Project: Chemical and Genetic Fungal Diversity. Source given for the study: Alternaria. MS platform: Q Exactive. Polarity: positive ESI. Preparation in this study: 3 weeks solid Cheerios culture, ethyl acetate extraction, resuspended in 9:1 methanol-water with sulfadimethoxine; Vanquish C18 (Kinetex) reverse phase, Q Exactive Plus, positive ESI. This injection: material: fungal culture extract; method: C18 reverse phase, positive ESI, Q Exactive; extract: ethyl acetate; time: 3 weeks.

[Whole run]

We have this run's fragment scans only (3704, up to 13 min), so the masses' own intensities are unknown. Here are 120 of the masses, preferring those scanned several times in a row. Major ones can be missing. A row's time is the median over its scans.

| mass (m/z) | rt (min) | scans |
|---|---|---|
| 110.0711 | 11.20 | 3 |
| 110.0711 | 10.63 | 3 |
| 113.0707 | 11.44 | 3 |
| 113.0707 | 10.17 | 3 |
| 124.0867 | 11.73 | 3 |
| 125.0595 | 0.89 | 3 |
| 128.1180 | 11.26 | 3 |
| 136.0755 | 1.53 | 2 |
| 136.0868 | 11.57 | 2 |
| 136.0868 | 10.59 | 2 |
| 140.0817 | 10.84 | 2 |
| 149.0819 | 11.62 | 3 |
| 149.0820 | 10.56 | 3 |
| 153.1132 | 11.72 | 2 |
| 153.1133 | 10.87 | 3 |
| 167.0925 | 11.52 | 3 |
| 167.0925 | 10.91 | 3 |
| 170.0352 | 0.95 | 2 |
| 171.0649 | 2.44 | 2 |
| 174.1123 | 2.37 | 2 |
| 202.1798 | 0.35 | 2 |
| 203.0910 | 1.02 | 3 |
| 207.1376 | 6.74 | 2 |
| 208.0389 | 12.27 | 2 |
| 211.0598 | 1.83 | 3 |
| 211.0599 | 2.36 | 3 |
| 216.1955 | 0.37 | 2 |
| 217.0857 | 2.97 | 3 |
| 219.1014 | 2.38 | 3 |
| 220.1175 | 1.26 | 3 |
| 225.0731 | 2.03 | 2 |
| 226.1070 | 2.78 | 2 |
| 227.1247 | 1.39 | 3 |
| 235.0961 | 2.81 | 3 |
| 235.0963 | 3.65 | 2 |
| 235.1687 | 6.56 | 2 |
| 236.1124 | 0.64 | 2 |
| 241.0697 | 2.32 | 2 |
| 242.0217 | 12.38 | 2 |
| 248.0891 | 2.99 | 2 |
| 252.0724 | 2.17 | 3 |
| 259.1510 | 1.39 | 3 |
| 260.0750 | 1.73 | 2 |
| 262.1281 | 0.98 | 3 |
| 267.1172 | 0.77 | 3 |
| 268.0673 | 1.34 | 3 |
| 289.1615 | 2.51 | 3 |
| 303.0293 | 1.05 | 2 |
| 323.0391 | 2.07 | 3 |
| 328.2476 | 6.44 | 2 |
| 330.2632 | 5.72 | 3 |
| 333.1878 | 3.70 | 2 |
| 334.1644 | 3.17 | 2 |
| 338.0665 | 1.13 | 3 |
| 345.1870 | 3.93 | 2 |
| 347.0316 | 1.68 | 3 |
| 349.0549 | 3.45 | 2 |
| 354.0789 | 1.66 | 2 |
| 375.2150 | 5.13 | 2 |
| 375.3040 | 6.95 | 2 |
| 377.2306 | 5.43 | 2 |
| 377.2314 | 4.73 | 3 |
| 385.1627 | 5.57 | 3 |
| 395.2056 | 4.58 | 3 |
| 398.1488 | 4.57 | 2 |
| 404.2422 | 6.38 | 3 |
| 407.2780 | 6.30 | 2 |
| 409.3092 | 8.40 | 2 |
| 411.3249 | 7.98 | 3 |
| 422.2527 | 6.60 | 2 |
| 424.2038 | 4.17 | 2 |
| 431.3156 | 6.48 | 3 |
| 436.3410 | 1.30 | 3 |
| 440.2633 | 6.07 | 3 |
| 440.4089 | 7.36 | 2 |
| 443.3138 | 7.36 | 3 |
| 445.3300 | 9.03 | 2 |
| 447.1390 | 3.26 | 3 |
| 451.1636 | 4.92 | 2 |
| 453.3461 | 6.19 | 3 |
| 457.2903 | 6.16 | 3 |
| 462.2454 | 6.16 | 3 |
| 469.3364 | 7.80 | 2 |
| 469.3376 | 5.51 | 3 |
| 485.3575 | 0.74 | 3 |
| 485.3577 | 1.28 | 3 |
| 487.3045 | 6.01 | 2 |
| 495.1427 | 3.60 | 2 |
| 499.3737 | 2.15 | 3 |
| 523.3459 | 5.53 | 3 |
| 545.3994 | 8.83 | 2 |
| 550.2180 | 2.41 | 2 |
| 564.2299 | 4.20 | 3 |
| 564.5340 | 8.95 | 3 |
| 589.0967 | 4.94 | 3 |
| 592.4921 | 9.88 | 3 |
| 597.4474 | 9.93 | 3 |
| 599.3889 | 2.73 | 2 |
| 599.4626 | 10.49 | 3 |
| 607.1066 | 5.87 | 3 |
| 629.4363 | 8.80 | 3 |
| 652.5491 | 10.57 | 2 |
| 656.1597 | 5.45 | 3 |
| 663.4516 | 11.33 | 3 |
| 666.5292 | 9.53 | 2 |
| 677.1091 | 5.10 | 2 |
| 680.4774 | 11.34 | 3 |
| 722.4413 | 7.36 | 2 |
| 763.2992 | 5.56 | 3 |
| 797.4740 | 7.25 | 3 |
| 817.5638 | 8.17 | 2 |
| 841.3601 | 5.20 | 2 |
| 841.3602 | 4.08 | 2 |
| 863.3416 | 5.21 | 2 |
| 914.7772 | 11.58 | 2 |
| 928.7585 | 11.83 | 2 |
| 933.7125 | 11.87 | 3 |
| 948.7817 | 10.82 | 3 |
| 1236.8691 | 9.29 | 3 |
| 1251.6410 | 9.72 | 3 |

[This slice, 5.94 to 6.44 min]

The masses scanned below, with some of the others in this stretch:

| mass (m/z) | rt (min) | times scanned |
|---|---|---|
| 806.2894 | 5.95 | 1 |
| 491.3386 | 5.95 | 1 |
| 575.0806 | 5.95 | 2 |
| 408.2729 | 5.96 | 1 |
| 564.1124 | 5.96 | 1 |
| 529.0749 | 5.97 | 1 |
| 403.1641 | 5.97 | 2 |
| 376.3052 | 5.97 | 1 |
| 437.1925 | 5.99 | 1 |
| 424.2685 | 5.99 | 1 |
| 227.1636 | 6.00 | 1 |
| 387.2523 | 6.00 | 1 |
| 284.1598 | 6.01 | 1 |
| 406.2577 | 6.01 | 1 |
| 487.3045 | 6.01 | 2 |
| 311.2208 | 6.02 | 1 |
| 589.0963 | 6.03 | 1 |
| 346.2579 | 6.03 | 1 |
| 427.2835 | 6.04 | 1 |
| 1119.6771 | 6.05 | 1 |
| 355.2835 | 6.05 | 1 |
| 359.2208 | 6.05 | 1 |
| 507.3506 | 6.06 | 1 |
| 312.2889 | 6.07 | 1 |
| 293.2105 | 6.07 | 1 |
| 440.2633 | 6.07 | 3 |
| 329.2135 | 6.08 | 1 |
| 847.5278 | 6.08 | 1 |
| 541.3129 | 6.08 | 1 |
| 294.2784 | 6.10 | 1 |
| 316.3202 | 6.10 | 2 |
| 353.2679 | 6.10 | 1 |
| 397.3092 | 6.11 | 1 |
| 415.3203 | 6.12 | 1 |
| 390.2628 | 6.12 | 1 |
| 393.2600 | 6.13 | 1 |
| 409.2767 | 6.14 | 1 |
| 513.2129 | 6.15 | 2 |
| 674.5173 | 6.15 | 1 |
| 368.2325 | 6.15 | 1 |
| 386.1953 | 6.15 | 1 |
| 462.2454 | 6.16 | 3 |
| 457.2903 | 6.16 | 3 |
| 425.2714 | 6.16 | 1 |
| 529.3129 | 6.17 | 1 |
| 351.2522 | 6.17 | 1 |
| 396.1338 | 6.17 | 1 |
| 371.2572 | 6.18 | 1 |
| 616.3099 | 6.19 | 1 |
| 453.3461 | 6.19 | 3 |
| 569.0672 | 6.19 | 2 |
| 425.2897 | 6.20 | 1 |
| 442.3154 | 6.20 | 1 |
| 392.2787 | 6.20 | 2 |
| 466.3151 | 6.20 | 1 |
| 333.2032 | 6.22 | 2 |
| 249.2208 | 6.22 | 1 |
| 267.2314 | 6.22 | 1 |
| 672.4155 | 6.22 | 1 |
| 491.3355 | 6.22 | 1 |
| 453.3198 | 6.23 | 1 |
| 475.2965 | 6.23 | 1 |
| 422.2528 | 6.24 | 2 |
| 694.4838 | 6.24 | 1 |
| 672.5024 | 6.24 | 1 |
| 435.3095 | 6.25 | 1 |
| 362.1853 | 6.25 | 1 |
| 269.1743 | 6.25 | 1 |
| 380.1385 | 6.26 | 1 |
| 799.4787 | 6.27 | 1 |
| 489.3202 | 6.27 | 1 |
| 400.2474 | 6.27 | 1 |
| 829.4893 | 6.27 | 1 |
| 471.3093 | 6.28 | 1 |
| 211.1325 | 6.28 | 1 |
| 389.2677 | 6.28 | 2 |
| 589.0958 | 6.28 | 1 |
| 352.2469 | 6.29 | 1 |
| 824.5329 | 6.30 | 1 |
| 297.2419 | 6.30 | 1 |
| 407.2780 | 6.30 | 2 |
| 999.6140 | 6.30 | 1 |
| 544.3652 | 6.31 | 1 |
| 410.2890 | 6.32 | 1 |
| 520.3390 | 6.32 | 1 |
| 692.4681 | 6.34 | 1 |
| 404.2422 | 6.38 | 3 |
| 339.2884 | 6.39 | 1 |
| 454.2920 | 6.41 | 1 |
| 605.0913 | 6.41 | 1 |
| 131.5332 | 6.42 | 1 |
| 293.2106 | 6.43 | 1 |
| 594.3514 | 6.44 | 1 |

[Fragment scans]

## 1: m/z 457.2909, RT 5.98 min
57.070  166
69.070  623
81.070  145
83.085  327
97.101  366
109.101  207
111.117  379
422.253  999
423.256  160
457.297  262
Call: Ion formula probably C23H41N2O7+. Another ion of the same compound would help confirm this. Confidence 0.62.

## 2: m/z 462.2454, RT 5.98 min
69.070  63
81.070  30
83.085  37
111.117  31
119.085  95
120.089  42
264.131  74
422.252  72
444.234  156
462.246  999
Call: Likely formula C23H37NO7 ([M+Na]+, ion C23H37NNaO7+). Confidence 0.91.

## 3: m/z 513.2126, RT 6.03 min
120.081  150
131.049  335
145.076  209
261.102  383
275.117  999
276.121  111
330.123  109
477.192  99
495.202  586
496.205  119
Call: Fragment formulas: 495.202 C29H27N4O4+, 275.117 C18H15N2O+, 261.102 C17H13N2O+. Likely formula C29H28N4O5 ([M+H]+, ion C29H29N4O5+). Confidence 0.99.

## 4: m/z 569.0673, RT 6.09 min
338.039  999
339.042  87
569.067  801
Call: Likely formula C28H18O12 ([M+Na]+, ion C28H18NaO12+). Another ion of the same compound would help confirm this. Confidence 0.70.

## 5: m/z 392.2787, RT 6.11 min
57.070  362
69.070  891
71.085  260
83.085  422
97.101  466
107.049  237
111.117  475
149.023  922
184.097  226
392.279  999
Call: Assigned product ions: 149.023 C8H5O3+, 111.117 C8H15+, 69.070 C5H9+. Ion formula C23H38NO4+; adduct and structure open. Confidence 0.99.

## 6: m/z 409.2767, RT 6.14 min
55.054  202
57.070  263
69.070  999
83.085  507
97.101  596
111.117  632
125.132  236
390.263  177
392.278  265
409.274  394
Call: Small ions: 111.117 C8H15+, 97.101 C7H13+, 83.085 C6H11+, 69.070 C5H9+, 57.070 C4H9+. Formula: undetermined. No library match.

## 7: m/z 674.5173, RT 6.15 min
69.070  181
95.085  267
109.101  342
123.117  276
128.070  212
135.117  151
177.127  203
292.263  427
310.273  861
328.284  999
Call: Small ions: 128.070 C6H10NO2+, 123.117 C9H15+, 109.101 C8H13+, 95.085 C7H11+, 69.070 C5H9+. Tentative formulas, best first: C37H72NO9+, score 0.30. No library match.

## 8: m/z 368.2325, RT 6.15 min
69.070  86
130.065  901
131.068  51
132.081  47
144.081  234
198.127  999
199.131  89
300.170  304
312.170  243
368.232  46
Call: Assigned ions: 312.170 C18H22N3O2+, 300.170 C17H22N3O2+, 198.127 C14H16N+, 130.065 C9H8N+, 69.070 C5H9+. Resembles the [M+H]+ spectrum of Tryprostatin B (CC(C)=CCc1[nH]c2ccccc2c1CC1NC(=O)C2CCCN2C1=O, m/z 352.2020); the precursor differs by +CH4. Ion C22H30N3O2+, neutral C22H29N3O2. The link is tentative.

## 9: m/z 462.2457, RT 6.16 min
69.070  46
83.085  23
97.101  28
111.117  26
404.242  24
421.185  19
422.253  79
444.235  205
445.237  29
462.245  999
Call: Fragments: 444.235 C23H35NNaO6+, 422.253 C23H36NO6+. Likely formula C23H37NO7 ([M+Na]+, ion C23H37NNaO7+). Confidence 0.94.

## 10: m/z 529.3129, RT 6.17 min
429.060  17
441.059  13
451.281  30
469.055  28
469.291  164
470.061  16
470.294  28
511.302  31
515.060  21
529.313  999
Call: Losses from the precursor: H2O to 511.302, C2H4O2 to 469.291. Tentative formulas, best first: C29H46NaO7+, score 0.43. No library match.

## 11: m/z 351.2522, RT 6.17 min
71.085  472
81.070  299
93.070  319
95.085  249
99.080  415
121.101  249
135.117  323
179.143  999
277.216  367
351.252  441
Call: Fragment formulas: 179.143 C12H19O+, 99.080 C6H11O+, 71.085 C5H11+. Ion formula C21H35O4+; adduct and structure open. Confidence 1.00.

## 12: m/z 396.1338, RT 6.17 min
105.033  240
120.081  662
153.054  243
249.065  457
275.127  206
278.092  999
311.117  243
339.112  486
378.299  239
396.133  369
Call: Peaks explained: 339.112 C22H15N2O2+, 278.092 C16H12N3O2+, 249.065 C15H9N2O2+, 120.081 C8H10N+. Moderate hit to 6'-methyl-3-phenylspiro[oxirane-2,7'-quinazolino[3,2-a][1,4]benzodiazepine]-5',13'-dione, c1ccc2c(c1)C(=O)N(C)C1(OC1c1ccccc1)c1nc3ccccc3c(=O)n1-2; C24H17N3O3 as [M+H]+. The formula is firmer than the structure.

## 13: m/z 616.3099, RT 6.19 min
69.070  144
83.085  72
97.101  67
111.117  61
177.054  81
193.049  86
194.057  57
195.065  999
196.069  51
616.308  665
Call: Small ions: 111.117 C8H15+, 97.101 C7H13+, 83.085 C6H11+, 69.070 C5H9+. Formula: undetermined. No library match.

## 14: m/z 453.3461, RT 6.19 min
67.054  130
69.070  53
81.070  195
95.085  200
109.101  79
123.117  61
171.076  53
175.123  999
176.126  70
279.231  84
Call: Peaks explained: 175.123 C11H15N2+, 95.085 C7H11+, 81.070 C6H9+, 67.054 C5H7+. Ion formula probably C29H45N2O2+. Confidence 0.82.

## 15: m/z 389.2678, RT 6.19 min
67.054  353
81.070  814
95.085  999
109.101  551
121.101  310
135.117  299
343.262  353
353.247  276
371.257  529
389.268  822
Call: Assigned product ions: 371.257 C24H35O3+, 343.262 C23H35O2+, 109.101 C8H13+, 95.085 C7H11+, 81.070 C6H9+, 67.054 C5H7+. Level 3: related to the [M+H-2H2O]+ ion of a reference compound, CC1CCC2(CO)C(C(=O)O)=CCCC2C1(C)CCC(CO)CCO, with +C4H6O (+70.0419 Da). Ion formula C24H37O4+. The scaffold is a hypothesis.

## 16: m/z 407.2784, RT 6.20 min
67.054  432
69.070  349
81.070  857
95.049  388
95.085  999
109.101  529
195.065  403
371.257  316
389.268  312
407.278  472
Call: Assigned ions: 95.085 C7H11+, 81.070 C6H9+. Ion formula probably C24H39O5+. Confidence 0.78.

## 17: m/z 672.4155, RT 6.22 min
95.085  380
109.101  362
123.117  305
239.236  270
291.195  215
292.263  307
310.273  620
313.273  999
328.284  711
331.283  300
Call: Assigned ions: 328.284 C19H38NO3+, 313.273 C19H37O3+, 310.273 C19H36NO2+. Ion formula probably C31H62NO14+. Confidence 0.59.

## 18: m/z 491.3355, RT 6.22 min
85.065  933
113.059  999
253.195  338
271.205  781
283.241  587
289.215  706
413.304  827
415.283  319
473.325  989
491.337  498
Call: Fragment formulas: 473.325 C29H45O5+, 413.304 C27H41O3+, 113.059 C6H9O2+, 85.065 C5H9O+. Ion formula C29H47O6+; adduct and structure open. Confidence 1.00.

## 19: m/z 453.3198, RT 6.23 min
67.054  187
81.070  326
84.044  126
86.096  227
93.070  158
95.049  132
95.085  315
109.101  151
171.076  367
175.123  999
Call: Small ions: 171.076 C7H11N2O3+, 95.085 C7H11+, 86.096 C5H12N+, 81.070 C6H9+, 67.054 C5H7+. Possible markers: 86.096 (leucine or isoleucine immonium). Formula: undetermined. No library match.

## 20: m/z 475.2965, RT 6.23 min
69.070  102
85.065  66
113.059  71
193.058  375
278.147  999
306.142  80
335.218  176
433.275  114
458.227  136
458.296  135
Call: Small ions: 113.059 C6H9O2+, 85.065 C5H9O+, 69.070 C5H9+. Formula: undetermined. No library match.

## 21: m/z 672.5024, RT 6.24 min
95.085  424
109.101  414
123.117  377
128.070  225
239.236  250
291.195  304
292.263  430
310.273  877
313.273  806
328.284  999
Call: Tentative formulas, best first: C37H70NO9+, score 0.74. Under C37H70NO9+: fragments: 328.284 C19H38NO3+, 313.273 C19H37O3+, 310.273 C19H36NO2+, 292.263 C19H34NO+, 109.101 C8H13+, 95.085 C7H11+. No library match.

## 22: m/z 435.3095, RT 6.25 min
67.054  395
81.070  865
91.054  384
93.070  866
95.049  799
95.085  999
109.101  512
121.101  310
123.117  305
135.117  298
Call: Assigned product ions: 95.085 C7H11+, 93.070 C7H9+. Ion formula C26H43O5+; adduct and structure open. Confidence 0.99.

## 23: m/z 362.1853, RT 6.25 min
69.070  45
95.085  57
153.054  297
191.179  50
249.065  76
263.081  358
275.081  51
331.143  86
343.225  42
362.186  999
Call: Losses from the precursor: CH5N to 331.143. Small ions: 153.054 C8H9O3+, 95.085 C7H11+, 69.070 C5H9+. Formula: undetermined. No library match.

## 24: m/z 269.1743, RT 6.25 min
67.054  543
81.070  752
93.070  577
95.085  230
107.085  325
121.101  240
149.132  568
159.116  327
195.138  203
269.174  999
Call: Assigned ions: 149.132 C11H17+, 93.070 C7H9+, 81.070 C6H9+. Ion formula C15H25O4+; adduct and structure open. Confidence 1.00.

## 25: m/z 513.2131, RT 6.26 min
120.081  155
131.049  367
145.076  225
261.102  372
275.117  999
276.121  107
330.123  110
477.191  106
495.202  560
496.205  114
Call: Fragment formulas: 495.202 C29H27N4O4+, 275.117 C18H15N2O+. Likely formula C29H28N4O5 ([M+H]+, ion C29H29N4O5+). Confidence 0.99. Likely class: Carboxylic acids and derivatives.

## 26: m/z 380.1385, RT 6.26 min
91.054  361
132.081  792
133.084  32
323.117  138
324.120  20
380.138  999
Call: [M+H]+ of C24H17N3O2, probably Benzomalvin B, CN1C(=O)c2ccccc2-n2c(nc3ccccc3c2=O)C1=Cc1ccccc1. Confidence 0.73.
Chance of each structure for C24H17N3O2 [M+H]+: Benzomalvin B, CN1C(=O)c2ccccc2-n2c(nc3ccccc3c2=O)C1=Cc1ccccc1 0.73; none of these 0.27

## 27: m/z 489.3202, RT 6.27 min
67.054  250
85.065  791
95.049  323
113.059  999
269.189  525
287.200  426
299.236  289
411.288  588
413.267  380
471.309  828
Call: Assigned product ions: 471.309 C29H43O5+, 411.288 C27H39O3+, 113.059 C6H9O2+, 85.065 C5H9O+. Ion formula C29H45O6+; adduct and structure open. Confidence 0.99. Likely class: Steroids and steroid derivatives.

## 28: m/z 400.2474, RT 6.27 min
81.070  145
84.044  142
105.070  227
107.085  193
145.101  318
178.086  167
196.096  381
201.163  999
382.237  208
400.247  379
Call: Peaks explained: 201.163 C15H21+, 196.096 C10H14NO3+, 145.101 C11H13+. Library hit: Altersetin; C24H33NO4; [M+H]+; CC=CC=CC1C=CC2CC(C)CCC2C1(C)C(O)=C1C(=O)C(C(C)O)N=C1O. Could also be CC=CC=CC1C=CC2CC(C)CCC2C1(C)C(=O)c1c(O)[nH]c(C(C)O)c1O.

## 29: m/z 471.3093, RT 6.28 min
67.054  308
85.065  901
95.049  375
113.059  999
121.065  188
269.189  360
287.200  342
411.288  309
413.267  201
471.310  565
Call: Ion formula C29H43O5+; adduct and structure open. Confidence 0.99.

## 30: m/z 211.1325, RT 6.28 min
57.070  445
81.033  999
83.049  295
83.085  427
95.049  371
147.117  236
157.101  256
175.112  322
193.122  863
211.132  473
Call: Fragment formulas: 193.122 C12H17O2+, 83.085 C6H11+, 81.033 C5H5O+, 57.070 C4H9+. Ion formula C12H19O3+; adduct and structure open. Confidence 1.00.

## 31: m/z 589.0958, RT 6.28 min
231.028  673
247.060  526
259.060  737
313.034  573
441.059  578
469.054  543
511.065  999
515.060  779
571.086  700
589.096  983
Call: Ion formula C30H21O13+; adduct and structure open. Confidence 0.99.

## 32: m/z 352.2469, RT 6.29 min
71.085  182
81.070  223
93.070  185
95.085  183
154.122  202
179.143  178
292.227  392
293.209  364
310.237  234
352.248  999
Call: Assigned ions: 310.237 C18H32NO3+, 292.227 C18H30NO2+, 154.122 C9H16NO+, 81.070 C6H9+. Ion formula C20H34NO4+; adduct and structure open. Confidence 0.99.

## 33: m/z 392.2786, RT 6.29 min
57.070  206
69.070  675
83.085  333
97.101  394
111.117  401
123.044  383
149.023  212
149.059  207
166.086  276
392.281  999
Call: Assigned product ions: 111.117 C8H15+, 97.101 C7H13+, 69.070 C5H9+. Ion formula C23H38NO4+; adduct and structure open. Confidence 0.99.

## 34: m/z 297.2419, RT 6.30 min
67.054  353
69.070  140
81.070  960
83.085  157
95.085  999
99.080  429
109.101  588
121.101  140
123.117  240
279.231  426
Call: Peaks explained: 109.101 C8H13+, 99.080 C6H11O+, 95.085 C7H11+, 81.070 C6H9+. Ion formula C18H33O3+; adduct and structure open. Confidence 1.00.

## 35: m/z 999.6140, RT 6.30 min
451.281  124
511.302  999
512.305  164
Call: Assigned product ions: 511.302 C29H44NaO6+, 451.281 C27H40NaO4+. Ion formula probably C58H88NaO12+. Confidence 0.62.

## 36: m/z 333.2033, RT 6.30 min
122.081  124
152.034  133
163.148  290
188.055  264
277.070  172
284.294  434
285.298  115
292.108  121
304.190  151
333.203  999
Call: Ion formula probably C18H30NaO4+. This scan alone may not settle the call.

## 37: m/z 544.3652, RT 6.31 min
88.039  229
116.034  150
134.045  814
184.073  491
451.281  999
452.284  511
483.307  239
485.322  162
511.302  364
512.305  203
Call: Ion formula probably C29H53NO6P+. What was isolated is the M+2 isotope of that ion.

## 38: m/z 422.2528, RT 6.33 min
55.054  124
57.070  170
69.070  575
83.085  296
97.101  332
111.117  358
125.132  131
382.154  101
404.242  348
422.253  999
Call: This mass peaks at the same time as that of scan 2, and together they fit one molecule, C23H37NO7, as [M+Na]+ there and [M+H-H2O]+ here. So this ion is probably C23H36NO6+.

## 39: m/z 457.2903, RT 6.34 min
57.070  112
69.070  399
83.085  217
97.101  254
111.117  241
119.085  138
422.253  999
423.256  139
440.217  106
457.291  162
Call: This mass peaks at the same time as that of scan 2, and the two masses fit one molecule, C23H37NO7, as [M+Na]+ there and [M+NH4]+ here. So this ion is probably C23H41N2O7+.

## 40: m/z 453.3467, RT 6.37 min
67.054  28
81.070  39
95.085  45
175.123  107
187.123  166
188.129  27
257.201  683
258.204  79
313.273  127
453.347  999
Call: Ion formula probably C29H45N2O2+. This scan alone may not settle the call. Confidence 0.76.

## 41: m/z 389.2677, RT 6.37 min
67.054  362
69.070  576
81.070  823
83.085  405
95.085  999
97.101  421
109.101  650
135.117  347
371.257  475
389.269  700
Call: Ion formula C24H37O4+; adduct and structure open. Confidence 0.98.

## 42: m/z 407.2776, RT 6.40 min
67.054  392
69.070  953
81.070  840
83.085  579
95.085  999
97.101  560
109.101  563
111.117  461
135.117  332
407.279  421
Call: Fragments: 95.085 C7H11+, 81.070 C6H9+, 69.070 C5H9+. Ion formula C24H39O5+; adduct and structure open. Confidence 0.90.

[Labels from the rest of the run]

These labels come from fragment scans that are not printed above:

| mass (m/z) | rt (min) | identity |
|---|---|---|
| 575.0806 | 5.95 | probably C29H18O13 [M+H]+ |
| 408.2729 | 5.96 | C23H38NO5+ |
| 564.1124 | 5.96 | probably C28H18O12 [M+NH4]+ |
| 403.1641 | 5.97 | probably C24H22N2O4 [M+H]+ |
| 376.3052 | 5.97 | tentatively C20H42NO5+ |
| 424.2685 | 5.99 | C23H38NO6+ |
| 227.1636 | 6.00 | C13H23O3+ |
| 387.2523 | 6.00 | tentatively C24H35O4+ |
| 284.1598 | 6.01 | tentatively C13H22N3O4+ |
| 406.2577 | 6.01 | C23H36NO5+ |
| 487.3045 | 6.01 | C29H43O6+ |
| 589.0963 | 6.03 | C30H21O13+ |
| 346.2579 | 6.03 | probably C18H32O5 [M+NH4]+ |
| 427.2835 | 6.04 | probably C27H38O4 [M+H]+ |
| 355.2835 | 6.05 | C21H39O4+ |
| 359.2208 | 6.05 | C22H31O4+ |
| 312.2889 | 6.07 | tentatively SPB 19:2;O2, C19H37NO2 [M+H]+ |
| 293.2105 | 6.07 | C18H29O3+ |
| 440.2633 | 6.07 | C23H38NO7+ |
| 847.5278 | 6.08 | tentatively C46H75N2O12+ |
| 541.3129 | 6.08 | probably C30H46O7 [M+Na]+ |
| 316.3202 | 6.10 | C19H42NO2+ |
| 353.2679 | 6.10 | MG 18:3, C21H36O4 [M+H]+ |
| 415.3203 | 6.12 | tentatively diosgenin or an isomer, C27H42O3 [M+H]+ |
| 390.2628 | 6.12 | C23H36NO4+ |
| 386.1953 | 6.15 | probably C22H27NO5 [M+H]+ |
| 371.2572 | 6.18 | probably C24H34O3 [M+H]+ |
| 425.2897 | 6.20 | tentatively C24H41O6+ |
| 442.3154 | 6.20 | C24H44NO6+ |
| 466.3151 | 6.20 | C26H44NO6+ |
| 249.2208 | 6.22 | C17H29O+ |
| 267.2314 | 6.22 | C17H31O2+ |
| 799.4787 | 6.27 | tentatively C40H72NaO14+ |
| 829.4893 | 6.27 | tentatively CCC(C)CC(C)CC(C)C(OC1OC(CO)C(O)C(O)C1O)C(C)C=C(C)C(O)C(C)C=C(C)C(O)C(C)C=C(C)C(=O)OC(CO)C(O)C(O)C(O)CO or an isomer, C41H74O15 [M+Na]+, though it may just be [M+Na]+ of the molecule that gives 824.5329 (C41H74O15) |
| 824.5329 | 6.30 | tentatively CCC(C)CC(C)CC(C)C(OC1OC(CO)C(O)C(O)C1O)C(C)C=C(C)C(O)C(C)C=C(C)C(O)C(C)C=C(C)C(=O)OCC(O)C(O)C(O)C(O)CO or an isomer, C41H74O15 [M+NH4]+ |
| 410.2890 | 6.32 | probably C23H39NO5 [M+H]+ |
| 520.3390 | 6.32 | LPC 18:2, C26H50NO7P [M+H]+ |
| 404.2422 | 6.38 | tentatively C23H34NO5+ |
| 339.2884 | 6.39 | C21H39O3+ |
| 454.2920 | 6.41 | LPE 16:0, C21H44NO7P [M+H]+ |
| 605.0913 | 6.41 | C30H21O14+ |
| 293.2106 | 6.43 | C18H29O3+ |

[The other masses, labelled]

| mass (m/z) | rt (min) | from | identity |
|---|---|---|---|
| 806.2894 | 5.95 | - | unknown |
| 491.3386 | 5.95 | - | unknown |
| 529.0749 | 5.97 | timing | probably [M+H-H2O]+ of the molecule that gives 564.1124 (C28H18O12) |
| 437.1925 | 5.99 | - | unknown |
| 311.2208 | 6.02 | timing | probably [M+H-H2O]+ of the molecule that gives 346.2579 (C18H32O5) |
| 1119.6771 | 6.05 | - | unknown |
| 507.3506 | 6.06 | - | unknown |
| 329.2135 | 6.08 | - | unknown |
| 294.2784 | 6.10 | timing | probably [M+H-H2O]+ of the molecule that gives 312.2889 (tentatively SPB 19:2;O2) |
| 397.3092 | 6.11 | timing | probably [M+H-H2O]+ of the molecule that gives 415.3203 (tentatively diosgenin or an isomer) |
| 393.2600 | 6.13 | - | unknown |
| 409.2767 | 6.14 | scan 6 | unknown |
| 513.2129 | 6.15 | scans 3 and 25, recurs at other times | probably C29H28N4O5 [M+H]+ (perhaps background, or a peak's tail) |
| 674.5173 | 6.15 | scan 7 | unknown |
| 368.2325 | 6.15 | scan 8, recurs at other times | probably C22H29N3O2 [M+H]+ (perhaps background, or a peak's tail) |
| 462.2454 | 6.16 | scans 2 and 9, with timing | probably [M+Na]+ of the molecule that gives 457.2903 (C23H37NO7) |
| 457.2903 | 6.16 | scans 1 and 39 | probably C23H37NO7 [M+NH4]+ |
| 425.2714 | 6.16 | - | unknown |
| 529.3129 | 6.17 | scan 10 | unknown |
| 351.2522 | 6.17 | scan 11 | C21H35O4+ |
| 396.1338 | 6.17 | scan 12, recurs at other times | tentatively 6'-methyl-3-phenylspiro[oxirane-2,7'-quinazolino[3,2-a][1,4]benzodiazepine]-5',13'-dione or an isomer, C24H17N3O3 [M+H]+ (perhaps background, or a peak's tail) |
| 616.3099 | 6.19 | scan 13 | unknown |
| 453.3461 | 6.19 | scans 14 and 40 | tentatively C29H45N2O2+ |
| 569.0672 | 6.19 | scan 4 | probably C28H18O12 [M+Na]+ |
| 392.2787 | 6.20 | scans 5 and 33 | C23H38NO4+ |
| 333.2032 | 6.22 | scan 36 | tentatively C18H30NaO4+ |
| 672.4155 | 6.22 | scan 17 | tentatively C31H62NO14+ |
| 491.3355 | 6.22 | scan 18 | C29H47O6+ |
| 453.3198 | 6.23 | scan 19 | unknown |
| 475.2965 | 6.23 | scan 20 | unknown |
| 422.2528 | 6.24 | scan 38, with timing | probably [M+H-H2O]+ of the molecule that gives 457.2903 (C23H37NO7) |
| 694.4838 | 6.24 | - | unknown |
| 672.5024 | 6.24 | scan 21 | unknown |
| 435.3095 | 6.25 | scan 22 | C26H43O5+ |
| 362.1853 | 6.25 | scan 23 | unknown |
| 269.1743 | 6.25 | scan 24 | C15H25O4+ |
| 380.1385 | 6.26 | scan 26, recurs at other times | likely Benzomalvin B, C24H17N3O2 [M+H]+ (perhaps background, or a peak's tail) |
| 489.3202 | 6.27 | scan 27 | C29H45O6+ |
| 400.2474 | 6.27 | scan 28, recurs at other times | putatively Altersetin or an isomer, C24H33NO4 [M+H]+ (perhaps background, or a peak's tail) |
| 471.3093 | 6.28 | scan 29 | C29H43O5+ |
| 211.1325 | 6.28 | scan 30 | C12H19O3+ |
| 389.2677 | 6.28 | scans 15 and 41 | C24H37O4+ |
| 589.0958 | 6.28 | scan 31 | C30H21O13+ |
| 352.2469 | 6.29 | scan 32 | C20H34NO4+ |
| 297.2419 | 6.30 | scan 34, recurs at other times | C18H33O3+ (perhaps background, or a peak's tail) |
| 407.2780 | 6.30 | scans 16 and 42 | tentatively C24H39O5+ |
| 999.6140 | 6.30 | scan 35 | tentatively C58H88NaO12+ |
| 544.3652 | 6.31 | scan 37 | perhaps an isotope peak of C29H53NO6P+ |
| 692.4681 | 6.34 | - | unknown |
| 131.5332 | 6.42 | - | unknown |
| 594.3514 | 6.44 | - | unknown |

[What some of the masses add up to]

- At 5.96 min, 2 masses probably come from one molecule, C28H18O12: 564.1124 [M+NH4]+ and 529.0749 [M+H-H2O]+.
- At 6.03 min, 2 masses probably come from one molecule, C18H32O5: 346.2579 [M+NH4]+ and 311.2208 [M+H-H2O]+.
- At 6.07 min, 2 masses probably come from one molecule, tentatively SPB 19:2;O2 (C19H37NO2): 312.2889 [M+H]+ and 294.2784 [M+H-H2O]+.
- At 6.12 min, 2 masses probably come from one molecule, tentatively diosgenin or an isomer (C27H42O3): 415.3203 [M+H]+ and 397.3092 [M+H-H2O]+.
- At 6.16 min, 3 masses probably come from one molecule, C23H37NO7: 457.2903 [M+NH4]+, 462.2454 [M+Na]+ and 422.2528 [M+H-H2O]+.